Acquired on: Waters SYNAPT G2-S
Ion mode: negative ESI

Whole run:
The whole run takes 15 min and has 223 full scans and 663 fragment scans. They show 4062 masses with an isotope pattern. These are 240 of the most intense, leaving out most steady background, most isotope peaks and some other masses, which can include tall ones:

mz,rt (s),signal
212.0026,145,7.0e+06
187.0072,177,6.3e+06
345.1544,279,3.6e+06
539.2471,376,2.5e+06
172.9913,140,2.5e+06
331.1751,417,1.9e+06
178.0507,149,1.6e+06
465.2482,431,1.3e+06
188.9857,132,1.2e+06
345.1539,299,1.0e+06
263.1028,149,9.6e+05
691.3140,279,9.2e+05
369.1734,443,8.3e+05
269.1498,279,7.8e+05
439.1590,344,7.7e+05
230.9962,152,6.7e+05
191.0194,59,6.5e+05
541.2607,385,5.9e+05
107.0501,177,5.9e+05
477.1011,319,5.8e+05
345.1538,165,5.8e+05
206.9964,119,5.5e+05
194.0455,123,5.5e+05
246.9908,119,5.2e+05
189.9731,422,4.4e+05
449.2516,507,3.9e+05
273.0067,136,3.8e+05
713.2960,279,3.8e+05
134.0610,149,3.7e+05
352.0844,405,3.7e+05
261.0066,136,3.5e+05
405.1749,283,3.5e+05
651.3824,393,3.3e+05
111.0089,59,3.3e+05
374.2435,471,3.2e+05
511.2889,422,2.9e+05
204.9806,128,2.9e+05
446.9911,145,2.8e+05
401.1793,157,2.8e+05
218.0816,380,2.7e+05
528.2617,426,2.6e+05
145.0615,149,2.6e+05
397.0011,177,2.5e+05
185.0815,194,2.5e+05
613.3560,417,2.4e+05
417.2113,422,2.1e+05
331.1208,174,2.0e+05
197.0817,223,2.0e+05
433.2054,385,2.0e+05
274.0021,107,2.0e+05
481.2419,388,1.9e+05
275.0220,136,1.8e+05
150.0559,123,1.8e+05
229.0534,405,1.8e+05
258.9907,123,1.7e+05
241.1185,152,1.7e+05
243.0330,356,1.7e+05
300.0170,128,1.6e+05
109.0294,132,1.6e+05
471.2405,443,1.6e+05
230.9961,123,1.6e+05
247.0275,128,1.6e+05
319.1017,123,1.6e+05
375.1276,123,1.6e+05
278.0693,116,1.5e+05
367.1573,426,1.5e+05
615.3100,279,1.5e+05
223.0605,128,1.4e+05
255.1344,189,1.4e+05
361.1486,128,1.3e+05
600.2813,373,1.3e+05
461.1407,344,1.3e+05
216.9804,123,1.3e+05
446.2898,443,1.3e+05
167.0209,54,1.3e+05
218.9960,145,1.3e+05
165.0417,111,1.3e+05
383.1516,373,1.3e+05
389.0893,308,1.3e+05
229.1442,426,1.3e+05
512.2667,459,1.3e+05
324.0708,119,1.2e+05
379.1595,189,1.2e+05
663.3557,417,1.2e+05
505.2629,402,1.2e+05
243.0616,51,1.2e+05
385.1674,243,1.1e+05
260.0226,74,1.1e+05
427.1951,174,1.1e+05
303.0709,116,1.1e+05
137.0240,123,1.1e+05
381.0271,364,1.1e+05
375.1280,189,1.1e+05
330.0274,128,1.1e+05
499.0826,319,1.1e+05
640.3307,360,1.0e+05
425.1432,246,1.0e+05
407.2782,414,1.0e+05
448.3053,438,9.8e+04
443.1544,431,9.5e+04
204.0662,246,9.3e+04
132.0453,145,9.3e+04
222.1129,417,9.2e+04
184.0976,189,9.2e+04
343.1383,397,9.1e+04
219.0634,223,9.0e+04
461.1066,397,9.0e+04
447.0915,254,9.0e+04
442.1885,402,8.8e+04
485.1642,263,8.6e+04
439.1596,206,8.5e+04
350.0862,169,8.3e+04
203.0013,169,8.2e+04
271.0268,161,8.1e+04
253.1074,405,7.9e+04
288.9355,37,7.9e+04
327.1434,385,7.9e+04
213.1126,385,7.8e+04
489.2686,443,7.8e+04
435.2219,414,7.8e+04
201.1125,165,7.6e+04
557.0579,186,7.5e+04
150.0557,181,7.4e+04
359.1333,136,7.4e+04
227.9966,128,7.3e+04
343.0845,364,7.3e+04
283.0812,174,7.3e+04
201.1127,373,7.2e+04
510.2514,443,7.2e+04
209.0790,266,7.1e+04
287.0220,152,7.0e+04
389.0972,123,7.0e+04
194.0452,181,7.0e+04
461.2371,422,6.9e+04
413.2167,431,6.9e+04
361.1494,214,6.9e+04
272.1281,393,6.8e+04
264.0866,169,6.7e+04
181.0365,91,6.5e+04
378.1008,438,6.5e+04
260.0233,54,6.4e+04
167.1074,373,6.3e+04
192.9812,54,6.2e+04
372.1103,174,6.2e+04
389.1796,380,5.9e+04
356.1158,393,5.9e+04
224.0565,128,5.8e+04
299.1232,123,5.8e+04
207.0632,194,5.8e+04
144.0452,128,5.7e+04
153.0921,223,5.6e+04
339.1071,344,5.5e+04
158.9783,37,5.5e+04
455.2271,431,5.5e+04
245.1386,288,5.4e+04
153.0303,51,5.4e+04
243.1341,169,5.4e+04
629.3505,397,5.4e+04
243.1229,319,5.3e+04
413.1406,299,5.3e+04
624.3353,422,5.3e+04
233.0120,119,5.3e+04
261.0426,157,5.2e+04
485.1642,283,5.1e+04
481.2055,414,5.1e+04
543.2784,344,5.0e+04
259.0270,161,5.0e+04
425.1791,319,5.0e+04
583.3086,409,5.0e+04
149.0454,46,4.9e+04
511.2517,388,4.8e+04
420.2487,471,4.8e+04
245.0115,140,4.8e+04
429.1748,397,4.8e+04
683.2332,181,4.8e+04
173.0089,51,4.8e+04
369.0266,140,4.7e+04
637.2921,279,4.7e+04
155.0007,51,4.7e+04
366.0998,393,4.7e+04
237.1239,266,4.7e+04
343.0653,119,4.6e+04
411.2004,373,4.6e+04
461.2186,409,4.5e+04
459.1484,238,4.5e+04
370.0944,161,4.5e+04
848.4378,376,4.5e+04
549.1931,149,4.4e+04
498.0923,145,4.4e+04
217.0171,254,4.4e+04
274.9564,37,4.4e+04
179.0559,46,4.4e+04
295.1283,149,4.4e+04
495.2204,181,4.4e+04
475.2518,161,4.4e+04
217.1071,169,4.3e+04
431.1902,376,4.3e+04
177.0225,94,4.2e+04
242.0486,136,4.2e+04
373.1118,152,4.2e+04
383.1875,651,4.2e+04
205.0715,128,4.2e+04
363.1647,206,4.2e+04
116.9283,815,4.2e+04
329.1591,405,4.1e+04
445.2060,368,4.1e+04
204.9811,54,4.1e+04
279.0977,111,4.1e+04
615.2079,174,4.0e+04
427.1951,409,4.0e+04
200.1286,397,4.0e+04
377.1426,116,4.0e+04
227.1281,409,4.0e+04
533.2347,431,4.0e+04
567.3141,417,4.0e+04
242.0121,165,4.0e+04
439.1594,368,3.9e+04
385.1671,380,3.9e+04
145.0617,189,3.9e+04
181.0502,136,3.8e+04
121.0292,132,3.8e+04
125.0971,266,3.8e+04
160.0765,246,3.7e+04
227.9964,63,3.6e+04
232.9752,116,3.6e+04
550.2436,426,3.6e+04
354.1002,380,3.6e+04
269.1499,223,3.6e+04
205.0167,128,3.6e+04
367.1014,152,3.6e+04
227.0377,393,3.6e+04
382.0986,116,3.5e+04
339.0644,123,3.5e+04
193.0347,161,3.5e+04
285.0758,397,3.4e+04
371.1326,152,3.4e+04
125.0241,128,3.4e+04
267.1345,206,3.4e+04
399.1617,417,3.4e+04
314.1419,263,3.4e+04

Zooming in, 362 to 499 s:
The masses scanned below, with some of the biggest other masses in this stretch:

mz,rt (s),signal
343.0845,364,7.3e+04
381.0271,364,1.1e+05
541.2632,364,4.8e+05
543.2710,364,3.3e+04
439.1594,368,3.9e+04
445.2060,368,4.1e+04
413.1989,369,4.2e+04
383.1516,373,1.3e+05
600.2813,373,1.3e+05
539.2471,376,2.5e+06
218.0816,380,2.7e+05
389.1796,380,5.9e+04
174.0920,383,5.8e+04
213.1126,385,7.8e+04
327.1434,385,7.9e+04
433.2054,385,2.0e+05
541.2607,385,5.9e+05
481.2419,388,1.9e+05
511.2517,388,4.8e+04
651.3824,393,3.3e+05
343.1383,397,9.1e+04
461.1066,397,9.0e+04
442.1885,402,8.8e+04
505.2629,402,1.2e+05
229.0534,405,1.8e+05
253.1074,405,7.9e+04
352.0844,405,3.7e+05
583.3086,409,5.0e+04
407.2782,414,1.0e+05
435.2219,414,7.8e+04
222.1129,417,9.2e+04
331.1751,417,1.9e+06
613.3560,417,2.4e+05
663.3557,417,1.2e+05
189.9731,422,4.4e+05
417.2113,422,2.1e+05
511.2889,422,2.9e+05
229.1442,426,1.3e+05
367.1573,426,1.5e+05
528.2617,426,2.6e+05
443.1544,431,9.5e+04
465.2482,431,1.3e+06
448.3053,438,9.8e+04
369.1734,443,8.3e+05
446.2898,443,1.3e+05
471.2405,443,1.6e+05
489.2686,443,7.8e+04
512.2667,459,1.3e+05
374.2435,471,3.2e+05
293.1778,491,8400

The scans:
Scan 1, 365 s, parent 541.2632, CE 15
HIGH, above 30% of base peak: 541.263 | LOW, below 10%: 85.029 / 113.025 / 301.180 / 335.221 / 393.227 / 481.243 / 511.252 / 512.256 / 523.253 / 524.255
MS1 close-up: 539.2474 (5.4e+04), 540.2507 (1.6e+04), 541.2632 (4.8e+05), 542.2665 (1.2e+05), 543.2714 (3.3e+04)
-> Tentative composition C27H41O11-. A better scan would help confirm this.
Peaks: 85.029: C4H5O2-; 113.025: C5H5O3-; 301.180: C19H25O3-; 335.221: C20H31O4-; 393.227: C22H33O6-; 481.243: C25H37O9- (loss of C2H4O2); 511.252: C26H39O10- (loss of CH2O); 523.253: C27H39O10- (loss of H2O); 541.263: C27H41O11- precursor

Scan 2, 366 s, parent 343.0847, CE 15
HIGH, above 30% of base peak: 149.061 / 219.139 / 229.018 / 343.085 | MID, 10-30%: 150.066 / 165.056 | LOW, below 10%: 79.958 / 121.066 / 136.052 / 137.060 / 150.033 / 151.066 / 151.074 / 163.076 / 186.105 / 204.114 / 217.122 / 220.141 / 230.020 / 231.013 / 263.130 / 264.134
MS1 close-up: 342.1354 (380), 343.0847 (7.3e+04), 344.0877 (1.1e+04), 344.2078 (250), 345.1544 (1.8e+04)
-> Tentatively gamma-CEHC sulfate, Cc1c(OS(=O)(=O)O)cc2c(c1C)OC(C)(CCC(=O)O)CC2 (C15H20O7S, [M-H]-).
Peaks: 121.066: C8H9O-; 137.060: C8H9O2-; 149.061: C9H9O2-; 165.056: C9H9O3-; 219.139: C14H19O2-; 229.018: C9H9O5S-; 263.130: C15H19O4- (loss of SO3); 343.085: C15H19O7S- precursor
Chance of each structure for C15H20O7S [M-H]-: 0.53 gamma-CEHC sulfate, Cc1c(OS(=O)(=O)O)cc2c(c1C)OC(C)(CCC(=O)O)CC2; 0.47 not listed

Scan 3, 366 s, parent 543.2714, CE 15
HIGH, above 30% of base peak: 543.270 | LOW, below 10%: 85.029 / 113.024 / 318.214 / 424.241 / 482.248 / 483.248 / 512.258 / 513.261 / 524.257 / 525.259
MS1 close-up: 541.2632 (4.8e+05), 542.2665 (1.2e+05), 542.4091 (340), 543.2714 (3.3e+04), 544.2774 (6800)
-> Losses from the precursor: CH2O to 513.261, C2H4O2 to 483.248. Tentative formulas, best first: C27H44O9P-, score 0.77. Top candidate: [M-H]- of C27H45O9P. Assuming C27H44O9P-: fragments: 513.261 C26H42O8P-, 483.248 C25H40O7P-, 113.024 C5H5O3-, 85.029 C4H5O2-. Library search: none.

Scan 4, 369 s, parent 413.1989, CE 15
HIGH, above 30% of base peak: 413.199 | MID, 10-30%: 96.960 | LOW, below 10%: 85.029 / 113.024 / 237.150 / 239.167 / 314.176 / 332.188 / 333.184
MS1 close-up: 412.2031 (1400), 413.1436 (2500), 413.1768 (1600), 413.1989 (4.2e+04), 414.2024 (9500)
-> Tentative composition C21H31O8-. The selected precursor is its M+2 isotope peak.

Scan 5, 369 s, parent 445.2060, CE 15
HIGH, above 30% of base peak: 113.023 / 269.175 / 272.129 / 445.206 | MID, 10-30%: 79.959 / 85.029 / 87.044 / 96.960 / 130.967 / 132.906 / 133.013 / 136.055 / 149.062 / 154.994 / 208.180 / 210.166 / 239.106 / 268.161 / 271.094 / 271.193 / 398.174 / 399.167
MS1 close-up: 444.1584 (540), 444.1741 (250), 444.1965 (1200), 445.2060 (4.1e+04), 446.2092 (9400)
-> Tentative composition C21H33O10-. A better scan would help confirm this.
Peaks: 85.029: C4H5O2-; 87.044: C4H7O2-; 113.023: C5H5O3-; 133.013: C4H5O5-; 149.062: C9H9O2-; 239.106: C16H15O2-; 269.175: C15H25O4-; 271.193: C15H27O4-; 399.167: C19H27O9- (loss of C2H6O); 445.206: C21H33O10- precursor

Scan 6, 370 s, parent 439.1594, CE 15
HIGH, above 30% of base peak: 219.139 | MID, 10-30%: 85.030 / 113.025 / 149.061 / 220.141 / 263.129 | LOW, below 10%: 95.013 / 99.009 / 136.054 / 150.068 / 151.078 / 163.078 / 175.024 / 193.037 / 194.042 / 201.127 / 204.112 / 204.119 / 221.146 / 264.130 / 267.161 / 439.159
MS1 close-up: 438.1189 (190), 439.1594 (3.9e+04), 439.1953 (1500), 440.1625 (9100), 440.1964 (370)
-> Likely formula C21H28O10 ([M-H]-, ion C21H27O10-).
Peaks: 85.030: C4H5O2-; 113.025: C5H5O3-; 149.061: C9H9O2-; 151.078: C9H11O2-; 193.037: C6H9O7-; 219.139: C14H19O2-; 263.129: C15H19O4-; 439.159: C21H27O10- precursor
Chance of each structure for C21H28O10 [M-H]-: 0.23 gamma-CEHC glucuronide, Cc1c(OC2OC(C(=O)O)C(O)C(O)C2O)cc2c(c1C)OC(C)(CCC(=O)O)CC2; 0.05 Cc1c(O)cc2c(c1C)OC(C)(CCC(=O)OC1OC(C(=O)O)C(O)C(O)C1O)CC2 (in silico); 0.72 not listed

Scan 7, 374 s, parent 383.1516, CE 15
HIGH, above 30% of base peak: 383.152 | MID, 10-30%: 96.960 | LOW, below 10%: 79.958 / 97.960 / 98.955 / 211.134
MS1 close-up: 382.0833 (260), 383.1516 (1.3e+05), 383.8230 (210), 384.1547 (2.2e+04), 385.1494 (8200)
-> Likely formula C19H28O6S ([M-H]-, ion C19H27O6S-).
Peaks: 96.960: HO4S-; 211.134: C12H19O3-; 383.152: C19H27O6S- precursor
Chance of each structure for C19H28O6S [M-H]-: 0.25 3beta-sulfooxy-16alpha-hydroxy-androst-5-en-17-one, CC12CCC3C(CC=C4CC(OS(=O)(=O)O)CCC43C)C1CC(O)C2=O; 0.09 CC12CCC3C(C(O)C=C4CC(OS(=O)(=O)O)CCC43C)C1CCC2=O; 0.05 CC12CCC3C(CC=C4CC(O)(OS(=O)(=O)O)CCC43C)C1CCC2=O; 0.05 11-ketoetiocholanolone sulfate, CC12CC(=O)C3C(CCC4CC(OS(=O)(=O)O)CCC43C)C1CCC2=O; 0.04 19-hydroxy-17-oxoandrost-5-en-3-yl sulfuric acid, CC12CCC3C(CC=C4CC(OS(=O)(=O)O)CCC43CO)C1CCC2=O; 0.52 not listed

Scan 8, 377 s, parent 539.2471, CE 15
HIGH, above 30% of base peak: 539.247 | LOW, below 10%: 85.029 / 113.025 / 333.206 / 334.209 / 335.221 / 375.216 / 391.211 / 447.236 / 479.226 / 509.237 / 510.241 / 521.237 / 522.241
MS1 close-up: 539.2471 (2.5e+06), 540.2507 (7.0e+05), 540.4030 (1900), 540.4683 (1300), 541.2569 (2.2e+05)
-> Losses from the precursor: H2O to 521.237, CH2O to 509.237, C2H4O2 to 479.226. Tentative formulas, best first: C34H35O6-, score 0.39; C22H39N2O13-, score 0.15. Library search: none.

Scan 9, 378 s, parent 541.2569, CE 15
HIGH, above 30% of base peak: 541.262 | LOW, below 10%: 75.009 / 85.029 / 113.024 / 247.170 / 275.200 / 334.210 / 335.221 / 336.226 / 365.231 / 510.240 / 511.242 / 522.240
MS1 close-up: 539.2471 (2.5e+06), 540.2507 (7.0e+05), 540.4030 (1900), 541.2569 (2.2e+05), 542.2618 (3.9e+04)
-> No confident formula. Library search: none.

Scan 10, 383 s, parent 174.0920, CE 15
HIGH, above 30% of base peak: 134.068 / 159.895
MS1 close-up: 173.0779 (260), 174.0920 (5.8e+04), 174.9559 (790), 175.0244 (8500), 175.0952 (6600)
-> Ion formula C11H12NO-; adduct and structure open. A better scan would help confirm this. Much of the strong signal is not assigned to this ion.

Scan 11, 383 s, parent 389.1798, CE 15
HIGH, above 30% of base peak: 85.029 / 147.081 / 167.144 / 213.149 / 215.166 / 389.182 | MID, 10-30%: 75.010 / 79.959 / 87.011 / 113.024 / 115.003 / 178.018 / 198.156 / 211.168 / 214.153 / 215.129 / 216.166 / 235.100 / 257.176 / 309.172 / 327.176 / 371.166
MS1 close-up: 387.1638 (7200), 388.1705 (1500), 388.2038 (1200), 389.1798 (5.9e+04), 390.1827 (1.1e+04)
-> Likely formula C18H30O9 ([M-H]-, ion C18H29O9-). A better scan would help confirm this.
Peaks: 75.010: C2H3O3-; 85.029: C4H5O2-; 113.024: C5H5O3-; 115.003: C4H3O4-; 147.081: C10H11O-; 167.144: C11H19O-; 213.149: C12H21O3-; 215.129: C11H19O4-; 215.166: C12H23O3-; 257.176: C14H25O4-; 309.172: C17H25O5- (loss of CH4O4); 389.182: C18H29O9- precursor

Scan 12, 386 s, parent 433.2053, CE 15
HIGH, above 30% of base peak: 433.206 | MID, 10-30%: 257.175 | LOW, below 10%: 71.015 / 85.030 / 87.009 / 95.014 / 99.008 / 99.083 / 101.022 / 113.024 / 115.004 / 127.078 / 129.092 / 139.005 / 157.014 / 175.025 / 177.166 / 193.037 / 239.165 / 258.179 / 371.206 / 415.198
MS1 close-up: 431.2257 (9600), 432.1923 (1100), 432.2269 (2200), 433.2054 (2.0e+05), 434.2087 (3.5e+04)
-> Likely formula C20H34O10 ([M-H]-, ion C20H33O10-). A better scan would help confirm this.
Peaks: 71.015: C3H3O2-; 85.030: C4H5O2-; 87.009: C3H3O3-; 99.008: C4H3O3-; 99.083: C6H11O-; 113.024: C5H5O3-; 115.004: C4H3O4-; 127.078: C7H11O2-; 129.092: C7H13O2-; 157.014: C6H5O5-; 175.025: C6H7O6-; 177.166: C13H21-; 193.037: C6H9O7-; 239.165: C14H23O3-; 257.175: C14H25O4-; 371.206: C19H31O7- (loss of CH2O3); 415.198: C20H31O9- (loss of H2O); 433.206: C20H33O10- precursor

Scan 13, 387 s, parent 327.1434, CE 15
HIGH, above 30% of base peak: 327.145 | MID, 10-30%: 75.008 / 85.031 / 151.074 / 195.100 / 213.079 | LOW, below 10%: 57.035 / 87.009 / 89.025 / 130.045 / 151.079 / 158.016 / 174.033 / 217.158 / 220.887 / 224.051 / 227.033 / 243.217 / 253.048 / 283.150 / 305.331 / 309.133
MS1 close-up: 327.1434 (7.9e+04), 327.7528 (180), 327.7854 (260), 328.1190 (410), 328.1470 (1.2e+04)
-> Tentative composition C16H23O7-. A better scan would help confirm this.

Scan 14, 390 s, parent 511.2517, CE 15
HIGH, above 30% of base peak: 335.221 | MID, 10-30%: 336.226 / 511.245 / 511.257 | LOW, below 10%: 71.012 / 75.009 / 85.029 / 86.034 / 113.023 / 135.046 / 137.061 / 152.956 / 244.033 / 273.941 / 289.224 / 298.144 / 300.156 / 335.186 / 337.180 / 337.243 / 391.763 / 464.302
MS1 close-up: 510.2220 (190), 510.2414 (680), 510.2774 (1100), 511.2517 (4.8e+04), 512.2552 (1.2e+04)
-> Likely formula C26H40O10 ([M-H]-, ion C26H39O10-).
Peaks: 85.029: C4H5O2-; 335.221: C20H31O4-; 511.257: C26H39O10- precursor

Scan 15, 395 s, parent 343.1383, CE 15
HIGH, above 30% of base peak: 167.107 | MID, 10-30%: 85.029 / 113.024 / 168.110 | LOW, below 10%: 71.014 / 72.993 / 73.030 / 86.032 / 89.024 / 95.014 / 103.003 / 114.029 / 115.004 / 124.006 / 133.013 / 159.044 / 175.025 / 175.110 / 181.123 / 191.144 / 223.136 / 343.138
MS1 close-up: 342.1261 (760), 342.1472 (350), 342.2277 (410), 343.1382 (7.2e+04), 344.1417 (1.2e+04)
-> Likely formula C16H24O8 ([M-H]-, ion C16H23O8-). A better scan would help confirm this.
Peaks: 71.014: C3H3O2-; 85.029: C4H5O2-; 95.014: C5H3O2-; 113.024: C5H5O3-; 115.004: C4H3O4-; 167.107: C10H15O2-; 343.138: C16H23O8- precursor

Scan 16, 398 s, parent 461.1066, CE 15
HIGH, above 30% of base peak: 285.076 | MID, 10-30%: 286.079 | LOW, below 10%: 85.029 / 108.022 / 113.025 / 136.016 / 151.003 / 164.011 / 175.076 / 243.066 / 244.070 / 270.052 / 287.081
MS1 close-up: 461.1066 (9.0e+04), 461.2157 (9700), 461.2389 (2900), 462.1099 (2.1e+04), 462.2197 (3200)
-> Likely formula C22H22O11 ([M-H]-, ion C22H21O11-).
Peaks: 243.066: C14H11O4-; 285.076: C16H13O5-
Chance of each structure for C22H22O11 [M-H]-: 0.09 COc1ccc(C2CC(=O)c3c(O)cc(OC4OC(C(=O)O)C(O)C(O)C4O)cc3O2)cc1 (in silico); 0.04 Cc1ccc(C2CC(=O)c3c(O)cc(O)cc3O2)cc1OC1OC(C(=O)O)C(O)C(O)C1O; 0.87 not listed

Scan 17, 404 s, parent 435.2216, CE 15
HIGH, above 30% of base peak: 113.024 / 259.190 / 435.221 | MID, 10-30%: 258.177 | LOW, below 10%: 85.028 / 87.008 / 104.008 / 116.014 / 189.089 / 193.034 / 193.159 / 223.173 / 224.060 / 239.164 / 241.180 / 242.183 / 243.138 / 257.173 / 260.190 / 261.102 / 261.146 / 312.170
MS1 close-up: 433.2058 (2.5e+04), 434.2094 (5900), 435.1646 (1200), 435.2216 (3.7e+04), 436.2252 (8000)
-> Losses from the precursor: C6H8O6 to 259.190. No confident formula. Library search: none.

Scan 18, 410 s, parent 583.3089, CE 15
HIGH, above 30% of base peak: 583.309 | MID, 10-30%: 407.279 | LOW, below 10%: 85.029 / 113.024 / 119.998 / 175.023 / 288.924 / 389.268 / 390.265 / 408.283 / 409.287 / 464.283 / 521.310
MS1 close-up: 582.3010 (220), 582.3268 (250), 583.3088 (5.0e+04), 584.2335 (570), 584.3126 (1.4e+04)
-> Likely formula C30H48O11 ([M-H]-, ion C30H47O11-).
Peaks: 113.024: C5H5O3-; 389.268: C24H37O4-; 407.279: C24H39O5-; 583.309: C30H47O11- precursor
Chance of each structure for C30H48O11 [M-H]-: 0.15 hyocholoyl-24-O-(beta-glucuronate), CC(CCC(=O)OC1OC(C(=O)O)C(O)C(O)C1O)C1CCC2C3C(O)C(O)C4CC(O)CCC4(C)C3CCC12C; 0.09 choloyl-24-O-(beta-glucuronate), CC(CCC(=O)OC1OC(C(=O)O)C(O)C(O)C1O)C1CCC2C3C(O)CC4CC(O)CCC4(C)C3CC(O)C12C; 0.76 not listed

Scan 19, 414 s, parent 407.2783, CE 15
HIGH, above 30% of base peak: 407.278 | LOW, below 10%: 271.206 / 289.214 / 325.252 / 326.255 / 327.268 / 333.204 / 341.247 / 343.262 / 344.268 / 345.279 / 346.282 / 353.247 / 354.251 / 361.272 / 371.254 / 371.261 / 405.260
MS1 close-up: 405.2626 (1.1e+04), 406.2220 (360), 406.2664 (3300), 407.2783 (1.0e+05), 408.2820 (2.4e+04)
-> Ion formula C24H39O5-; adduct and structure open.
Peaks: 271.206: C19H27O-; 325.252: C23H33O-; 327.268: C23H35O- (loss of CH4O4); 341.247: C23H33O2-; 343.262: C23H35O2- (loss of CH2O2 + H2O); 345.279: C23H37O2- (loss of CH2O3); 353.247: C24H33O2- (loss of 3 H2O); 371.261: C24H35O3- (loss of 2 H2O); 407.278: C24H39O5- precursor

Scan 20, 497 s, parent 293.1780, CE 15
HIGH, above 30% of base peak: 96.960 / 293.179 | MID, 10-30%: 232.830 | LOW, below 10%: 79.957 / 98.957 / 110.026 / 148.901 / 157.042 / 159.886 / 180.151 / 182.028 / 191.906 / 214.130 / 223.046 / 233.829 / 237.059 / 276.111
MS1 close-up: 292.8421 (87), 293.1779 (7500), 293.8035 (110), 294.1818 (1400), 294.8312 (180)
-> Likely formula C14H30O4S ([M-H]-, ion C14H29O4S-). Likely class: Organic sulfuric acids and derivatives.
Peaks: 96.960: HO4S-; 293.179: C14H29O4S- precursor

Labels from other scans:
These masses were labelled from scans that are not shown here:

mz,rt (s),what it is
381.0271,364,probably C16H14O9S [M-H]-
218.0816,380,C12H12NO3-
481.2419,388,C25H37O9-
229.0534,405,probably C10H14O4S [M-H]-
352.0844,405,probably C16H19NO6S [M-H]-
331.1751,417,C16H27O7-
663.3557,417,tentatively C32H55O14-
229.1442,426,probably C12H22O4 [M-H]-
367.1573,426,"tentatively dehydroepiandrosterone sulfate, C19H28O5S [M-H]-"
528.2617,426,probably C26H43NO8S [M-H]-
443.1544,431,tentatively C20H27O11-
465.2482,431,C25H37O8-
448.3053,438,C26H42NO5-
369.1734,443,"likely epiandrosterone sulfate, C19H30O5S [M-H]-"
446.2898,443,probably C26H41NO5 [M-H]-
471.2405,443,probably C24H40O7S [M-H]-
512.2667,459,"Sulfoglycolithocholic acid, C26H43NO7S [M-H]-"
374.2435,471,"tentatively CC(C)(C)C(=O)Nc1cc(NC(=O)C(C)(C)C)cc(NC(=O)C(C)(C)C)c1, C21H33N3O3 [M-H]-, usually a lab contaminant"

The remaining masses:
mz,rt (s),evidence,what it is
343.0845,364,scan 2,"tentatively gamma-CEHC sulfate, C15H20O7S [M-H]-"
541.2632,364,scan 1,tentatively C27H41O11-
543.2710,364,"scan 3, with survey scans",probably an isotope peak of 541.2632
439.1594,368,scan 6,probably C21H28O10 [M-H]-
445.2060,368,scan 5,tentatively C21H33O10-
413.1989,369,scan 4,perhaps an isotope peak of C21H31O8-
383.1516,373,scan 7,probably C19H28O6S [M-H]-
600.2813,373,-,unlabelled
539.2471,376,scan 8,unlabelled
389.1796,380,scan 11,probably C18H30O9 [M-H]-
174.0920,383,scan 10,probably C11H12NO- (the spectrum may be mixed)
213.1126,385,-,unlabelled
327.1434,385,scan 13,tentatively C16H23O7-
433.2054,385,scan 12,probably C20H34O10 [M-H]-
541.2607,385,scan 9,unlabelled
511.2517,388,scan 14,probably C26H40O10 [M-H]-
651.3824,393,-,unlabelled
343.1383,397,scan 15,probably C16H24O8 [M-H]-
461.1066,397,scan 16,probably C22H22O11 [M-H]-
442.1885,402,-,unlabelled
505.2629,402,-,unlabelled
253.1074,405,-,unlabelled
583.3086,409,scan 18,probably C30H48O11 [M-H]-
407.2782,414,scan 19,C24H39O5-
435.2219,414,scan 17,unlabelled
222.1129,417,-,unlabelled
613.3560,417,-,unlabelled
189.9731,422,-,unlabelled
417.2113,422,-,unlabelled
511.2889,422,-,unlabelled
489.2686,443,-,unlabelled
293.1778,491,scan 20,probably C14H30O4S [M-H]-